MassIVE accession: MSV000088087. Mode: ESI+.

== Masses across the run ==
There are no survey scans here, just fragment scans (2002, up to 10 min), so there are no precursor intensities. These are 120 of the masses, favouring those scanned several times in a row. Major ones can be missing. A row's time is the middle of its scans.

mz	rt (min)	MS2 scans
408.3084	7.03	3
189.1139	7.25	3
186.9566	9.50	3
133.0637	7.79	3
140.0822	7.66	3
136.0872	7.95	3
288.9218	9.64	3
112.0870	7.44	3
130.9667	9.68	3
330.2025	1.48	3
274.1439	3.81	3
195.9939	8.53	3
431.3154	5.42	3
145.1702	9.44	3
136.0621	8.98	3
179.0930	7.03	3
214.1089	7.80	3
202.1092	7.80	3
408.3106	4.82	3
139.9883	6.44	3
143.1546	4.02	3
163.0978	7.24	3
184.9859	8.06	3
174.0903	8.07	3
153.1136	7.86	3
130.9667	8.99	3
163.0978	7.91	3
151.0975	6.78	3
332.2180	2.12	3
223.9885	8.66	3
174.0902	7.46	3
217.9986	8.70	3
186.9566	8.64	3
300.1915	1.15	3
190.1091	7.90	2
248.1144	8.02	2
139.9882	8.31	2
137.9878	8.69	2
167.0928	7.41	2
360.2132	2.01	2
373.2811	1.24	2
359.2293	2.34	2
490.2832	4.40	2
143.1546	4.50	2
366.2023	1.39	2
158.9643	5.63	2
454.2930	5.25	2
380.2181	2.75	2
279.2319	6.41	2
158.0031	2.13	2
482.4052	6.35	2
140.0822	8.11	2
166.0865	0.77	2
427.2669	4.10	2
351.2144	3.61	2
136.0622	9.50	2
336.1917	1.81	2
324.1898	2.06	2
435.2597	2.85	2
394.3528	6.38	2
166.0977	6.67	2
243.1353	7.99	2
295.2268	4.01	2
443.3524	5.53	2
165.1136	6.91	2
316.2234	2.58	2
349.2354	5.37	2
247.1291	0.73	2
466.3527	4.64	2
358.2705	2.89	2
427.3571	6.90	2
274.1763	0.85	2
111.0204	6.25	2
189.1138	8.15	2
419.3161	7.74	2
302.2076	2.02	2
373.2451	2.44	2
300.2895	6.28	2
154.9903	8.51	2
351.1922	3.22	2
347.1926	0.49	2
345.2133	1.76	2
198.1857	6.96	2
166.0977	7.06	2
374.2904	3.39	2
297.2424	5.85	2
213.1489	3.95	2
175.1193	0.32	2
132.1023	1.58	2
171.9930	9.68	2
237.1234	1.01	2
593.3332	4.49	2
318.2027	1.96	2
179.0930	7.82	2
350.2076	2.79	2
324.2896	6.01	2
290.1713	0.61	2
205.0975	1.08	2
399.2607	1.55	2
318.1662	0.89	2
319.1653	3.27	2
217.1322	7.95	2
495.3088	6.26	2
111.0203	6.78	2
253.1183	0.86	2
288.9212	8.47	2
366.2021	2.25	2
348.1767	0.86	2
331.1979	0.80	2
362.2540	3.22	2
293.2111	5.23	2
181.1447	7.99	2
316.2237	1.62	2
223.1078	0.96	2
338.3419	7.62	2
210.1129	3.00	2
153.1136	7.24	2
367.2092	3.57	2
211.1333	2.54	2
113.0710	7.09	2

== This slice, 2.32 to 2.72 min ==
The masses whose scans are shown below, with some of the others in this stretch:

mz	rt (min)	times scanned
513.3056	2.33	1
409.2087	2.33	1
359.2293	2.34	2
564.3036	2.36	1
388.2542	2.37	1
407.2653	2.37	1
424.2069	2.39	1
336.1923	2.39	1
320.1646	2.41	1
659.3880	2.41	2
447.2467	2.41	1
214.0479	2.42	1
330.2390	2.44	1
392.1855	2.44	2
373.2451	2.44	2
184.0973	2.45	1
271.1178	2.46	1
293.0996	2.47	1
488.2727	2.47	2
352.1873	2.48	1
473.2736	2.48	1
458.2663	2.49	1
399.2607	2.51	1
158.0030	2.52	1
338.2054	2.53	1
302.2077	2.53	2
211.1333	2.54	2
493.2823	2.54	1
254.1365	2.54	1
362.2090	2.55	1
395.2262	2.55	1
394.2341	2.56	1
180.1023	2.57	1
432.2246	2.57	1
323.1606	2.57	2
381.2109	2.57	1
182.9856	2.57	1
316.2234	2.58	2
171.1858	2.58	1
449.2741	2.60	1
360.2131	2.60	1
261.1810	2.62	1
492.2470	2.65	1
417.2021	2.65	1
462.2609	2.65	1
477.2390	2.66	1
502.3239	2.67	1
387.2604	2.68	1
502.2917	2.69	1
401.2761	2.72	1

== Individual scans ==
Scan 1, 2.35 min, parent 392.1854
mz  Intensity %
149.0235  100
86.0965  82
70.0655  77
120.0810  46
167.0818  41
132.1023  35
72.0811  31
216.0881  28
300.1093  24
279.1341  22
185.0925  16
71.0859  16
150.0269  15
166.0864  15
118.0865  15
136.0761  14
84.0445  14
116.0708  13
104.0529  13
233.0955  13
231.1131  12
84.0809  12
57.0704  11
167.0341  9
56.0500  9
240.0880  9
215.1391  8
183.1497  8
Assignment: Best ion formula, uncertain: C16H30N3O6S+. A better scan would help confirm this.
Peak assignments:
279.1341: C14H19N2O4+
240.0880: C11H14NO5+
233.0955: C9H17N2O3S+ (C7H13NO3 lost)
231.1131: C13H15N2O2+
215.1391: C10H19N2O3+ (C6H11NO3S lost)
185.0925: C8H13N2O3+
183.1497: C10H19N2O+
167.0818: C8H11N2O2+
167.0341: C8H7O4+
166.0864: C9H12NO2+
149.0235: C8H5O3+
136.0761: C8H10NO+
132.1023: C6H14NO2+
120.0810: C8H10N+
118.0865: C5H12NO2+
116.0708: C5H10NO2+
104.0529: C4H10NS+
86.0965: C5H12N+
84.0809: C5H10N+
84.0445: C4H6NO+
72.0811: C4H10N+
71.0859: C5H11+
70.0655: C4H8N+
57.0704: C4H9+
56.0500: C3H6N+

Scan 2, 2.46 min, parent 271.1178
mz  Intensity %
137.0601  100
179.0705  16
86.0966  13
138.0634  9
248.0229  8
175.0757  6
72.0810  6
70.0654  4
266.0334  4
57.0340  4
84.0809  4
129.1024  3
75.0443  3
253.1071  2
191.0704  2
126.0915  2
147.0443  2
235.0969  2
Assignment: Low-mass fragments fit 137.0601 C8H9O2+, 86.0966 C5H12N+, 72.0810 C4H10N+. Formula: undetermined. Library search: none.

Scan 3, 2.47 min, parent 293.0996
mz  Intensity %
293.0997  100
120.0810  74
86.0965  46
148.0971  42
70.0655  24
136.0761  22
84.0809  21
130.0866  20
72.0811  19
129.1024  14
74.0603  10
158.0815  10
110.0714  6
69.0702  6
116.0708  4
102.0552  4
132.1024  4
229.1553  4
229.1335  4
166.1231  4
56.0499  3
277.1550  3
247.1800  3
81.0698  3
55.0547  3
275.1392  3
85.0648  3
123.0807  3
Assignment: Low-mass fragments fit 158.0815 C7H12NO3+, 148.0971 C6H14NO3+, 136.0761 C8H10NO+, 132.1024 C6H14NO2+, 130.0866 C6H12NO2+, 129.1024 C6H13N2O+, 120.0810 C8H10N+, 116.0708 C5H10NO2+, 110.0714 C5H8N3+, 102.0552 C4H8NO2+, 86.0965 C5H12N+, 84.0809 C5H10N+, 74.0603 C3H8NO+, 72.0811 C4H10N+, 70.0655 C4H8N+, 69.0702 C5H9+. Formula: undetermined. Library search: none.

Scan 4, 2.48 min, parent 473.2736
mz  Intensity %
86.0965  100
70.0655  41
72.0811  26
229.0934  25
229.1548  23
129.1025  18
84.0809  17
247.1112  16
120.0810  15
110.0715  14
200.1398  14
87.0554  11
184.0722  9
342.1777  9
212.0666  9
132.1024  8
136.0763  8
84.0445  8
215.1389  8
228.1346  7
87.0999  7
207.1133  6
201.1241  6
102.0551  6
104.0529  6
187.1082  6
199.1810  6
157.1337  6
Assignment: Ion C20H37N6O7+, likely [M+H]+ of C20H36N6O7; structure open.
Peak assignments:
342.1777: C14H24N5O5+ (C6H13NO2 lost)
229.1548: C11H21N2O3+
229.0934: C8H13N4O4+
228.1346: C10H18N3O3+
215.1389: C10H19N2O3+
212.0666: C8H10N3O4+
207.1133: C11H15N2O2+
201.1241: C9H17N2O3+
200.1398: C9H18N3O2+
199.1810: C11H23N2O+
187.1082: C8H15N2O3+
157.1337: C8H17N2O+
136.0763: C8H10NO+
132.1024: C6H14NO2+
129.1025: C6H13N2O+
120.0810: C8H10N+
110.0715: C5H8N3+
102.0551: C4H8NO2+
87.0554: C3H7N2O+
86.0965: C5H12N+
84.0809: C5H10N+
84.0445: C4H6NO+
72.0811: C4H10N+
70.0655: C4H8N+

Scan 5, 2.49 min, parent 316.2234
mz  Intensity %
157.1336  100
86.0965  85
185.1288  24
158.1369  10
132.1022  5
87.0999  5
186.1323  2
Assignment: Ion C15H30N3O4+, likely [M+H]+ of C15H29N3O4; structure open.
Possible structures for C15H29N3O4 [M+H]+ (probability):
Ala-Ile-Ile, CCC(C)C(NC(=O)C(NC(=O)C(C)N)C(C)CC)C(=O)O, p=0.08
Ala-Ile-Leu, CCC(C)C(NC(=O)C(C)N)C(=O)NC(CC(C)C)C(=O)O, p=0.06
Ala-Leu-Ile, CCC(C)C(NC(=O)C(CC(C)C)NC(=O)C(C)N)C(=O)O, p=0.05
Ala-Leu-Leu, CC(C)CC(NC(=O)C(CC(C)C)NC(=O)C(C)N)C(=O)O, p=0.03
other, p=0.78
Peak assignments:
185.1288: C9H17N2O2+ (C6H13NO2 lost)
157.1336: C8H17N2O+ (C7H13NO3 lost)
132.1022: C6H14NO2+ (C9H16N2O2 lost)
86.0965: C5H12N+

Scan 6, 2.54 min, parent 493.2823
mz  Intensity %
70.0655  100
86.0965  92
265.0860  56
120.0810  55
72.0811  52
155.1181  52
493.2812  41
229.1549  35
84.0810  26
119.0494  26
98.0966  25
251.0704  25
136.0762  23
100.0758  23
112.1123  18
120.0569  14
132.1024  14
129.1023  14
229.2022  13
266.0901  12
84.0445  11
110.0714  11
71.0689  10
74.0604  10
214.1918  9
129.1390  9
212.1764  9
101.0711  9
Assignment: Best ion formula, uncertain: C28H37N4O4+.
Possible structures for C28H36N4O4 [M+H]+ (probability):
O=C1C2c3cc(ccc3OC2c2ccc(O)cc2)C2CC(O)=NCCCN1CCCCNCCCN2, p=0.21
other, p=0.79
Peak assignments:
493.2812: C28H37N4O4+ precursor
265.0860: C17H13O3+
251.0704: C16H11O3+
229.2022: C11H25N4O+
229.1549: C11H21N2O3+
214.1918: C11H24N3O+
212.1764: C11H22N3O+
155.1181: C8H15N2O+
136.0762: C8H10NO+
132.1024: C6H14NO2+
129.1390: C7H17N2+
129.1023: C6H13N2O+
120.0810: C8H10N+
120.0569: C8H8O+•
119.0494: C8H7O+
112.1123: C7H14N+
110.0714: C5H8N3+
101.0711: C4H9N2O+
100.0758: C5H10NO+
98.0966: C6H12N+
86.0965: C5H12N+
84.0810: C5H10N+
84.0445: C4H6NO+
74.0604: C3H8NO+
72.0811: C4H10N+
70.0655: C4H8N+

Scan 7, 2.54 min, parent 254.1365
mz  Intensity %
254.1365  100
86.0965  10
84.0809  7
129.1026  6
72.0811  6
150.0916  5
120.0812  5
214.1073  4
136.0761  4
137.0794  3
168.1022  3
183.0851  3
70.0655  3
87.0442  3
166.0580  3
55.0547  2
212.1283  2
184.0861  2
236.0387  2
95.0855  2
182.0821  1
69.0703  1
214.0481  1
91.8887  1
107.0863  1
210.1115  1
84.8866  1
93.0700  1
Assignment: Ion C11H21NNaO4+, likely [M+Na]+ of C11H21NO4; structure open. This ion alone may not settle the call.
Peak assignments:
254.1365: C11H21NNaO4+ precursor
212.1283: C11H18NO3+
168.1022: C9H14NO2+
150.0916: C9H12NO+
136.0761: C8H10NO+
120.0812: C8H10N+
107.0863: C8H11+
95.0855: C7H11+ (C4H10NNaO4 lost)
93.0700: C7H9+
87.0442: C4H7O2+ (C7H14NNaO2 lost)
86.0965: C5H12N+ (C6H9NaO4 lost)
84.0809: C5H10N+ (C6H11NaO4 lost)
72.0811: C4H10N+ (C7H11NaO4 lost)
70.0655: C4H8N+ (C7H13NaO4 lost)
69.0703: C5H9+ (C6H12NNaO4 lost)
55.0547: C4H7+ (C7H14NNaO4 lost)

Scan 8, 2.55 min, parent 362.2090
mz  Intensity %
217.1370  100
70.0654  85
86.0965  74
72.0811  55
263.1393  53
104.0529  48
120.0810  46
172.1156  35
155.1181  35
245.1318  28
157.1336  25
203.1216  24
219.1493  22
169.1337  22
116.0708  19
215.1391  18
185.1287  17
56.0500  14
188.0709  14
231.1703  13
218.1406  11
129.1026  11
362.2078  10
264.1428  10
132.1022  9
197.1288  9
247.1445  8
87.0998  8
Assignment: Best ion formula, uncertain: C19H28N3O4+. A better scan would help confirm this.
Possible structures for C19H27N3O4 [M+H]+ (probability):
Val-Phe-Pro, CC(C)C(N)C(=O)NC(Cc1ccccc1)C(=O)N1CCCC1C(=O)O, p=0.25
other, p=0.75
Peak assignments:
362.2078: C19H28N3O4+ precursor
263.1393: C14H19N2O3+ (C5H9NO lost)
247.1445: C14H19N2O2+ (C5H9NO2 lost)
231.1703: C11H23N2O3+ (C8H5NO lost)
219.1493: C13H19N2O+ (C6H9NO3 lost)
215.1391: C10H19N2O3+ (C9H9NO lost)
197.1288: C10H17N2O2+ (C9H11NO2 lost)
188.0709: C11H10NO2+ (C8H18N2O2 lost)
185.1287: C9H17N2O2+ (C10H11NO2 lost)
169.1337: C9H17N2O+ (C10H11NO3 lost)
157.1336: C8H17N2O+
155.1181: C8H15N2O+
132.1022: C6H14NO2+
129.1026: C6H13N2O+
120.0810: C8H10N+
116.0708: C5H10NO2+
86.0965: C5H12N+
72.0811: C4H10N+
70.0654: C4H8N+
56.0500: C3H6N+

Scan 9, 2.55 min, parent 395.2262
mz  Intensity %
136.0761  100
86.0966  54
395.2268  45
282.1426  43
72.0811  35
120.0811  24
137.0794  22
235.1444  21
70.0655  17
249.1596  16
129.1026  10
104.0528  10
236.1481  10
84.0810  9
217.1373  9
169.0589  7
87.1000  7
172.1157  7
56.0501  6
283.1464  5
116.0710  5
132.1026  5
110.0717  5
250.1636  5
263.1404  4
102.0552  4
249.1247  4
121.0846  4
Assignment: Best ion formula, uncertain: C17H32N4NaO5+.
Peak assignments:
395.2268: C17H32N4NaO5+ precursor
282.1426: C11H21N3NaO4+ (C6H11NO lost)
263.1404: C14H19N2O3+
249.1596: C14H21N2O2+
235.1444: C13H19N2O2+
169.0589: C5H10N2NaO3+
136.0761: C8H10NO+
132.1026: C6H14NO2+
129.1026: C6H13N2O+
120.0811: C8H10N+
116.0710: C5H10NO2+
110.0717: C5H8N3+
102.0552: C4H8NO2+
86.0966: C5H12N+
84.0810: C5H10N+
72.0811: C4H10N+
70.0655: C4H8N+
56.0501: C3H6N+

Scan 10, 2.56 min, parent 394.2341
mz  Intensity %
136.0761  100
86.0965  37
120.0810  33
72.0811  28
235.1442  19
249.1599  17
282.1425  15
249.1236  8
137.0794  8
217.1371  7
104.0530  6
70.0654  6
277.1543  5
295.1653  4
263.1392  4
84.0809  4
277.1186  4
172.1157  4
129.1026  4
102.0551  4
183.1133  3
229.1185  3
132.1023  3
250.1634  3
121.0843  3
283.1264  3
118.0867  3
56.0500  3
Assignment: Ion C20H32N3O5+, likely [M+H]+ of C20H31N3O5; structure open.
Possible structures for C20H31N3O5 [M+H]+ (probability):
Tyr-Val-Leu, CC(C)CC(NC(=O)C(NC(=O)C(N)Cc1ccc(O)cc1)C(C)C)C(=O)O, p=0.07
Val-Tyr-Ile, CCC(C)C(NC(=O)C(Cc1ccc(O)cc1)NC(=O)C(N)C(C)C)C(=O)O, p=0.03
other, p=0.90
Peak assignments:
295.1653: C15H23N2O4+ (C5H9NO lost)
277.1543: C15H21N2O3+ (C5H11NO2 lost)
277.1186: C14H17N2O4+ (C6H15NO lost)
263.1392: C14H19N2O3+ (C6H13NO2 lost)
249.1599: C14H21N2O2+ (C6H11NO3 lost)
249.1236: C13H17N2O3+ (C7H15NO2 lost)
235.1442: C13H19N2O2+ (C7H13NO3 lost)
136.0761: C8H10NO+
120.0810: C8H10N+
86.0965: C5H12N+
84.0809: C5H10N+
72.0811: C4H10N+
70.0654: C4H8N+

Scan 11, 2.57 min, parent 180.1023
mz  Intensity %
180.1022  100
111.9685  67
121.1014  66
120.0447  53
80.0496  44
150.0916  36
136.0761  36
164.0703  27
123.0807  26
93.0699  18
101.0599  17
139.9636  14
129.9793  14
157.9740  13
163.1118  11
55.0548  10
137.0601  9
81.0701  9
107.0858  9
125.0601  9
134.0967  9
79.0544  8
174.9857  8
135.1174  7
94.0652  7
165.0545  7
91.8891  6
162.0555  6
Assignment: Ion formula C10H14NO2+; adduct and structure open.
Possible structures for C10H14NO2 [M]+ (probability):
carboxybutylpyridinium, O=C(O)CCCC[n+]1ccccc1, p=0.17
other, p=0.83
Peak assignments:
180.1022: C10H14NO2+ precursor
164.0703: C9H10NO2+ (CH4 lost)
150.0916: C9H12NO+ (CH2O lost)
137.0601: C8H9O2+ (C2H5N lost)
136.0761: C8H10NO+ (C2H4O lost)
134.0967: C9H12N+ (CH2O2 lost)
125.0601: C7H9O2+ (C3H5N lost)
123.0807: C8H11O+ (C2H3NO lost)
121.1014: C9H13+ (CHNO2 lost)
120.0447: C7H6NO+ (C3H8O lost)
107.0858: C8H11+ (C2H3NO2 lost)
101.0599: C5H9O2+ (C5H5N lost)
94.0652: C6H8N+ (C4H6O2 lost)
93.0699: C7H9+ (C3H5NO2 lost)
81.0701: C6H9+ (C4H5NO2 lost)
80.0496: C5H6N+ (C5H8O2 lost)
79.0544: C6H7+ (C4H7NO2 lost)
55.0548: C4H7+ (C6H7NO2 lost)

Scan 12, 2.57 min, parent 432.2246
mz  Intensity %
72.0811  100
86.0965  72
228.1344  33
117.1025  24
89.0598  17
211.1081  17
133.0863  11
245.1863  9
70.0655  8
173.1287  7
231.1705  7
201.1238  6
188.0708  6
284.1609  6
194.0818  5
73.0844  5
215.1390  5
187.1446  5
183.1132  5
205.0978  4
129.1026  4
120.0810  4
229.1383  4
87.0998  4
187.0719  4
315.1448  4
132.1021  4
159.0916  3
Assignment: [M+H]+ of C21H29N5O5; probably CC(C)C(N)C(=O)NC(CCC(N)=O)C(=O)NC(Cc1c[nH]c2ccccc12)C(=O)O or a near isomer. Class: Polypeptides.
Peak assignments:
284.1609: C13H22N3O4+ (C8H8N2O lost)
245.1863: C12H25N2O3+ (C9H5N3O2 lost)
231.1705: C11H23N2O3+
228.1344: C10H18N3O3+
215.1390: C10H19N2O3+
211.1081: C10H15N2O3+
205.0978: C11H13N2O2+
201.1238: C9H17N2O3+
194.0818: C10H12NO3+
188.0708: C11H10NO2+
187.1446: C9H19N2O2+
183.1132: C9H15N2O2+
173.1287: C8H17N2O2+
129.1026: C6H13N2O+
120.0810: C8H10N+
117.1025: C5H13N2O+
86.0965: C5H12N+
72.0811: C4H10N+
70.0655: C4H8N+

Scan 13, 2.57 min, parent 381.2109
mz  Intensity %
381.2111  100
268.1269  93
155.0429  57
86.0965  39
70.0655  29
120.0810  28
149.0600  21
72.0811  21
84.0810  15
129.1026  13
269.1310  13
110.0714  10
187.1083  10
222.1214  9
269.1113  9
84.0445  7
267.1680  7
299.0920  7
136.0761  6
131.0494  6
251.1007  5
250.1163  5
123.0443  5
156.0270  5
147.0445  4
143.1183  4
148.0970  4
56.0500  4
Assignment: Ion C16H30N4NaO5+, likely [M+Na]+ of C16H30N4O5; structure open.
Peak assignments:
381.2111: C16H30N4NaO5+ precursor
269.1113: C10H18N2NaO5+ (C6H12N2 lost)
268.1269: C10H19N3NaO4+ (C6H11NO lost)
267.1680: C12H24N2NaO3+ (C4H6N2O2 lost)
251.1007: C10H16N2NaO4+ (C6H14N2O lost)
250.1163: C10H17N3NaO3+ (C6H13NO2 lost)
222.1214: C9H17N3NaO2+ (C7H13NO3 lost)
187.1083: C8H15N2O3+ (C8H15N2NaO2 lost)
156.0270: C4H7NNaO4+
155.0429: C4H8N2NaO3+
149.0600: C9H9O2+
148.0970: C6H14NO3+
147.0445: C9H7O2+
143.1183: C7H15N2O+
136.0761: C8H10NO+
131.0494: C9H7O+
129.1026: C6H13N2O+
123.0443: C7H7O2+
120.0810: C8H10N+
110.0714: C5H8N3+
86.0965: C5H12N+
84.0810: C5H10N+
84.0445: C4H6NO+
72.0811: C4H10N+
70.0655: C4H8N+
56.0500: C3H6N+

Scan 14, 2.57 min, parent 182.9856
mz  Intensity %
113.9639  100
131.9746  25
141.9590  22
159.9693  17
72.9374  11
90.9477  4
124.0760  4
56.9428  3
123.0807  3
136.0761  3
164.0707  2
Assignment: Reads as inorganic or metal-containing ion.

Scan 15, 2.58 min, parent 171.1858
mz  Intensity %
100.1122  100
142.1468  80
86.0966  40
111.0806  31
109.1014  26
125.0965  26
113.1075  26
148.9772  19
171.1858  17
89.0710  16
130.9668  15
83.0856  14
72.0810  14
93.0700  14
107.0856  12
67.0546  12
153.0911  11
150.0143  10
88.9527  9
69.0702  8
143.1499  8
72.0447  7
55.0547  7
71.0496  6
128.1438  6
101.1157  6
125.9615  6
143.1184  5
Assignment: Ion C10H23N2+, likely [M+H]+ of C10H22N2; structure open.
Peak assignments:
171.1858: C10H23N2+ precursor
128.1438: C8H18N+ (C2H5N lost)
113.1075: C6H13N2+ (C4H10 lost)
100.1122: C6H14N+ (C4H9N lost)
93.0700: C7H9+
86.0966: C5H12N+ (C5H11N lost)
83.0856: C6H11+ (C4H12N2 lost)
72.0810: C4H10N+ (C6H13N lost)
69.0702: C5H9+ (C5H14N2 lost)
67.0546: C5H7+
55.0547: C4H7+ (C6H16N2 lost)

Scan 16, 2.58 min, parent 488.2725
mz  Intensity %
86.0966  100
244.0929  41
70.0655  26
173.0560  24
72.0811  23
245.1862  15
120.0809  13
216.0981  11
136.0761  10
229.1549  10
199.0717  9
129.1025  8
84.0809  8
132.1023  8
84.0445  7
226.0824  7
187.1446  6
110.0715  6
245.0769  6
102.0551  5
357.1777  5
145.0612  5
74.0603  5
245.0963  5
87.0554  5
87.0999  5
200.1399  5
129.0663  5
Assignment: Best ion formula, uncertain: C21H38N5O8+.
Peak assignments:
357.1777: C15H25N4O6+ (C6H13NO2 lost)
245.1862: C12H25N2O3+
245.0769: C9H13N2O6+
244.0929: C9H14N3O5+
229.1549: C11H21N2O3+
226.0824: C9H12N3O4+
216.0981: C8H14N3O4+
200.1399: C9H18N3O2+
199.0717: C8H11N2O4+
187.1446: C9H19N2O2+
173.0560: C6H9N2O4+
145.0612: C5H9N2O3+
136.0761: C8H10NO+
132.1023: C6H14NO2+
129.1025: C6H13N2O+
129.0663: C5H9N2O2+
120.0809: C8H10N+
110.0715: C5H8N3+
102.0551: C4H8NO2+
87.0554: C3H7N2O+
86.0966: C5H12N+
84.0809: C5H10N+
84.0445: C4H6NO+
74.0603: C3H8NO+
72.0811: C4H10N+
70.0655: C4H8N+

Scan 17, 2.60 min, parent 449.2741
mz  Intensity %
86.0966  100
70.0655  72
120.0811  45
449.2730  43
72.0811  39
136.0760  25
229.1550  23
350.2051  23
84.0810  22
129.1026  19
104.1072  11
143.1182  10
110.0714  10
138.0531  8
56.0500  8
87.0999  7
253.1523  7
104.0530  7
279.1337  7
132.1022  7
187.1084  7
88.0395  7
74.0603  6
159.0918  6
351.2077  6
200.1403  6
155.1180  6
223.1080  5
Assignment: Ion C21H38N4NaO5+, likely [M+Na]+ of C21H38N4O5; structure open.
Peak assignments:
449.2730: C21H38N4NaO5+ precursor
350.2051: C16H29N3NaO4+ (C5H9NO lost)
279.1337: C14H19N2O4+
253.1523: C11H22N2NaO3+ (C10H16N2O2 lost)
229.1550: C11H21N2O3+
223.1080: C11H15N2O3+
200.1403: C9H18N3O2+
187.1084: C8H15N2O3+
159.0918: C10H11N2+
155.1180: C8H15N2O+
143.1182: C7H15N2O+
138.0531: C5H9NNaO2+
136.0760: C8H10NO+
132.1022: C6H14NO2+
129.1026: C6H13N2O+
120.0811: C8H10N+
110.0714: C5H8N3+
104.1072: C5H14NO+
88.0395: C3H6NO2+
86.0966: C5H12N+
84.0810: C5H10N+
74.0603: C3H8NO+
72.0811: C4H10N+
70.0655: C4H8N+
56.0500: C3H6N+

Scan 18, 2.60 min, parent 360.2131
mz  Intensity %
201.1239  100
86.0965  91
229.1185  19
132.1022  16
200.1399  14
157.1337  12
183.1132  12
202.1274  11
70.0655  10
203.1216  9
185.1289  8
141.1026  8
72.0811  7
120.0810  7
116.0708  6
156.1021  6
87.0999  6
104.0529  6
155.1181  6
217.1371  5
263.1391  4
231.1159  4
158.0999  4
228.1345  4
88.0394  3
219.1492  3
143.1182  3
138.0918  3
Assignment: Ion C16H30N3O6+, likely [M+H]+ of C16H29N3O6; structure open. Class: Polypeptides.
Possible structures for C16H29N3O6 [M+H]+ (probability):
Asp-Ile-Ile, CCC(C)C(NC(=O)C(NC(=O)C(N)CC(=O)O)C(C)CC)C(=O)O, p=0.11
Asp-Leu-Ile, CCC(C)C(NC(=O)C(CC(C)C)NC(=O)C(N)CC(=O)O)C(=O)O, p=0.08
Asp-Leu-Leu, CC(C)CC(NC(=O)C(CC(C)C)NC(=O)C(N)CC(=O)O)C(=O)O, p=0.07
Asp-Ile-Leu, CCC(C)C(NC(=O)C(N)CC(=O)O)C(=O)NC(CC(C)C)C(=O)O, p=0.07
other, p=0.67
Peak assignments:
263.1391: C14H19N2O3+
229.1185: C10H17N2O4+ (C6H13NO2 lost)
201.1239: C9H17N2O3+ (C7H13NO3 lost)
200.1399: C9H18N3O2+ (C7H12O4 lost)
185.1289: C9H17N2O2+ (C7H13NO4 lost)
183.1132: C9H15N2O2+ (C7H15NO4 lost)
157.1337: C8H17N2O+
156.1021: C8H14NO2+
155.1181: C8H15N2O+
141.1026: C7H13N2O+
132.1022: C6H14NO2+
120.0810: C8H10N+
116.0708: C5H10NO2+
86.0965: C5H12N+
72.0811: C4H10N+
70.0655: C4H8N+

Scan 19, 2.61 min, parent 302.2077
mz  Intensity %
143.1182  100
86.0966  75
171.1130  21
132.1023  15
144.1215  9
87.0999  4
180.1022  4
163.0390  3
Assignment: Ion C14H28N3O4+, likely [M+H]+ of C14H27N3O4; structure open.
Possible structures for C14H27N3O4 [M+H]+ (probability):
Gly-Ile-Ile, CCC(C)C(NC(=O)C(NC(=O)CN)C(C)CC)C(=O)O, p=0.17
Gly-Leu-Ile, CCC(C)C(NC(=O)C(CC(C)C)NC(=O)CN)C(=O)O, p=0.05
Gly-Ile-Leu, CCC(C)C(NC(=O)CN)C(=O)NC(CC(C)C)C(=O)O, p=0.04
other, p=0.74
Peak assignments:
171.1130: C8H15N2O2+ (C6H13NO2 lost)
143.1182: C7H15N2O+ (C7H13NO3 lost)
132.1023: C6H14NO2+ (C8H14N2O2 lost)
86.0966: C5H12N+

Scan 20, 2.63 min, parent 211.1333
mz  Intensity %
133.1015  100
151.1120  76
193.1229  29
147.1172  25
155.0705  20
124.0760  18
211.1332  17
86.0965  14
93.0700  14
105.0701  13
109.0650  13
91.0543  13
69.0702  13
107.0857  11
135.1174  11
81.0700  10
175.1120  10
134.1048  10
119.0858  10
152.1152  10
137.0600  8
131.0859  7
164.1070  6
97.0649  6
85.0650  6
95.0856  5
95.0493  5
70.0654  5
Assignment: Mass differences fit H2O to 193.1229, C4H8 to 155.0705, C2H4O2 to 151.1120, CH2O2 + H2O to 147.1172. Low-mass fragments fit 164.1070 C10H14NO+, 155.0705 C8H11O3+, 151.1120 C10H15O+, 147.1172 C11H15+, 137.0600 C8H9O2+, 135.1174 C10H15+, 133.1015 C10H13+, 119.0858 C9H11+, 109.0650 C7H9O+, 107.0857 C8H11+, 105.0701 C8H9+, 97.0649 C6H9O+, 95.0856 C7H11+, 95.0493 C6H7O+, 93.0700 C7H9+, 91.0543 C7H7+, 86.0965 C5H12N+, 85.0650 C5H9O+, 81.0700 C6H9+, 69.0702 C5H9+. Formula: undetermined. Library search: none.

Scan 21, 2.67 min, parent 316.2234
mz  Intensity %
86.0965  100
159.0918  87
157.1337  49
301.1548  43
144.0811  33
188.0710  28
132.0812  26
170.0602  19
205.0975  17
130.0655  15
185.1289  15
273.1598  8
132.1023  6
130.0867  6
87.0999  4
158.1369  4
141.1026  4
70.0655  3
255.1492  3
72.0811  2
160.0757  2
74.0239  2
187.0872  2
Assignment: Best ion formula, uncertain: C15H30N3O4+.
Peak assignments:
185.1289: C9H17N2O2+ (C6H13NO2 lost)
170.0602: C11H8NO+
159.0918: C10H11N2+
157.1337: C8H17N2O+ (C7H13NO3 lost)
144.0811: C10H10N+
132.1023: C6H14NO2+ (C9H16N2O2 lost)
132.0812: C9H10N+
130.0867: C6H12NO2+ (C9H18N2O2 lost)
130.0655: C9H8N+
86.0965: C5H12N+

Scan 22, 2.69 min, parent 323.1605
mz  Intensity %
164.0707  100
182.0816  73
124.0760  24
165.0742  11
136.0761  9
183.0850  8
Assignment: Best ion formula, uncertain: C16H23N2O5+.
Peak assignments:
182.0816: C9H12NO3+ (C7H11NO2 lost)
164.0707: C9H10NO2+ (C7H13NO3 lost)
136.0761: C8H10NO+ (C8H13NO4 lost)
124.0760: C7H10NO+ (C9H13NO4 lost)

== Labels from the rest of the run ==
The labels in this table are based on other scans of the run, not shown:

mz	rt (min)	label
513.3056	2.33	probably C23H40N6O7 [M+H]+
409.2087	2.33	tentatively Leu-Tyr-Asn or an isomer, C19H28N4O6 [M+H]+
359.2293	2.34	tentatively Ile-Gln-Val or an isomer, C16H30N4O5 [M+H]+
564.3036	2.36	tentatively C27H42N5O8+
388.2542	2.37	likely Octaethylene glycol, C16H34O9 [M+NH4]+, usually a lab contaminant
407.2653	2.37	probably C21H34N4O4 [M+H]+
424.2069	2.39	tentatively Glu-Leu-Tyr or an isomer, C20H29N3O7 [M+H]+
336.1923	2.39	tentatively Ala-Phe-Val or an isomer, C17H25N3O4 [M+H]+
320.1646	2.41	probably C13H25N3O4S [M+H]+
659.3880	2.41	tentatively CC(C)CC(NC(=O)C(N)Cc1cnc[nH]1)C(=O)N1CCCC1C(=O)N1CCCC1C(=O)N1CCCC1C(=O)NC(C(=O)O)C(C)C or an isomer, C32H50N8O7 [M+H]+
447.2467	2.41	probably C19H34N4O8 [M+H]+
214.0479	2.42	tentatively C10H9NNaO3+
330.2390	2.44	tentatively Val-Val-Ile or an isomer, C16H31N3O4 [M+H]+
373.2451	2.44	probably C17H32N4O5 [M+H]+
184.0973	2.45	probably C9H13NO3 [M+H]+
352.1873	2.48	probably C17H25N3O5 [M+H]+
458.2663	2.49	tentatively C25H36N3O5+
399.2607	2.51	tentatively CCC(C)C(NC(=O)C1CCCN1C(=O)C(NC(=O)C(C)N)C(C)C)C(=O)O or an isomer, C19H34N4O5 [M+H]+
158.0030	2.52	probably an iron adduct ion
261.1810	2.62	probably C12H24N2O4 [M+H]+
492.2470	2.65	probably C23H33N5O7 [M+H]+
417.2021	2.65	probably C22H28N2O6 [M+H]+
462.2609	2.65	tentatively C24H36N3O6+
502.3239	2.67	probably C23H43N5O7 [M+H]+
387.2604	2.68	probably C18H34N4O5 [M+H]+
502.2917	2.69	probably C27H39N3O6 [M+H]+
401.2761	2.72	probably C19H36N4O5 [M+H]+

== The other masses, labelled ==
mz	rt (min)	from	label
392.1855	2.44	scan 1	tentatively C16H30N3O6S+
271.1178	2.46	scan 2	no label
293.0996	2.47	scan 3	no label
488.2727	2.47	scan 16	tentatively C21H38N5O8+
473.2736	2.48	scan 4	probably C20H36N6O7 [M+H]+
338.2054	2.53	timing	probably [M+Na]+ of the molecule that gives 316.2234 (C15H29N3O4)
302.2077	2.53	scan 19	probably C14H27N3O4 [M+H]+
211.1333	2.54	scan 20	no label
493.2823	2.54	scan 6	tentatively C28H37N4O4+
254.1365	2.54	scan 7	probably C11H21NO4 [M+Na]+
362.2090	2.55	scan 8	tentatively C19H28N3O4+
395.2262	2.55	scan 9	tentatively C17H32N4NaO5+
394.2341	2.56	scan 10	probably C20H31N3O5 [M+H]+
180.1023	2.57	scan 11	C10H14NO2+
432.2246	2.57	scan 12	likely CC(C)C(N)C(=O)NC(CCC(N)=O)C(=O)NC(Cc1c[nH]c2ccccc12)C(=O)O or an isomer, C21H29N5O5 [M+H]+
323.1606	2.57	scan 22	tentatively C16H23N2O5+
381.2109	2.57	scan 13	probably C16H30N4O5 [M+Na]+
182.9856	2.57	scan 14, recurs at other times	probably an inorganic or metal-containing ion (perhaps background, or a peak's tail)
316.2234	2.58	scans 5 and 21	probably C15H29N3O4 [M+H]+
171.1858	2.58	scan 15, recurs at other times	probably C10H22N2 [M+H]+ (perhaps background, or a peak's tail)
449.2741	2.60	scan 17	probably C21H38N4O5 [M+Na]+
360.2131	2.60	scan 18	probably C16H29N3O6 [M+H]+
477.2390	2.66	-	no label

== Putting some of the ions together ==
- At 2.58 min, 2 masses probably come from one molecule, C15H29N3O4: 316.2234 [M+H]+ and 338.2054 [M+Na]+.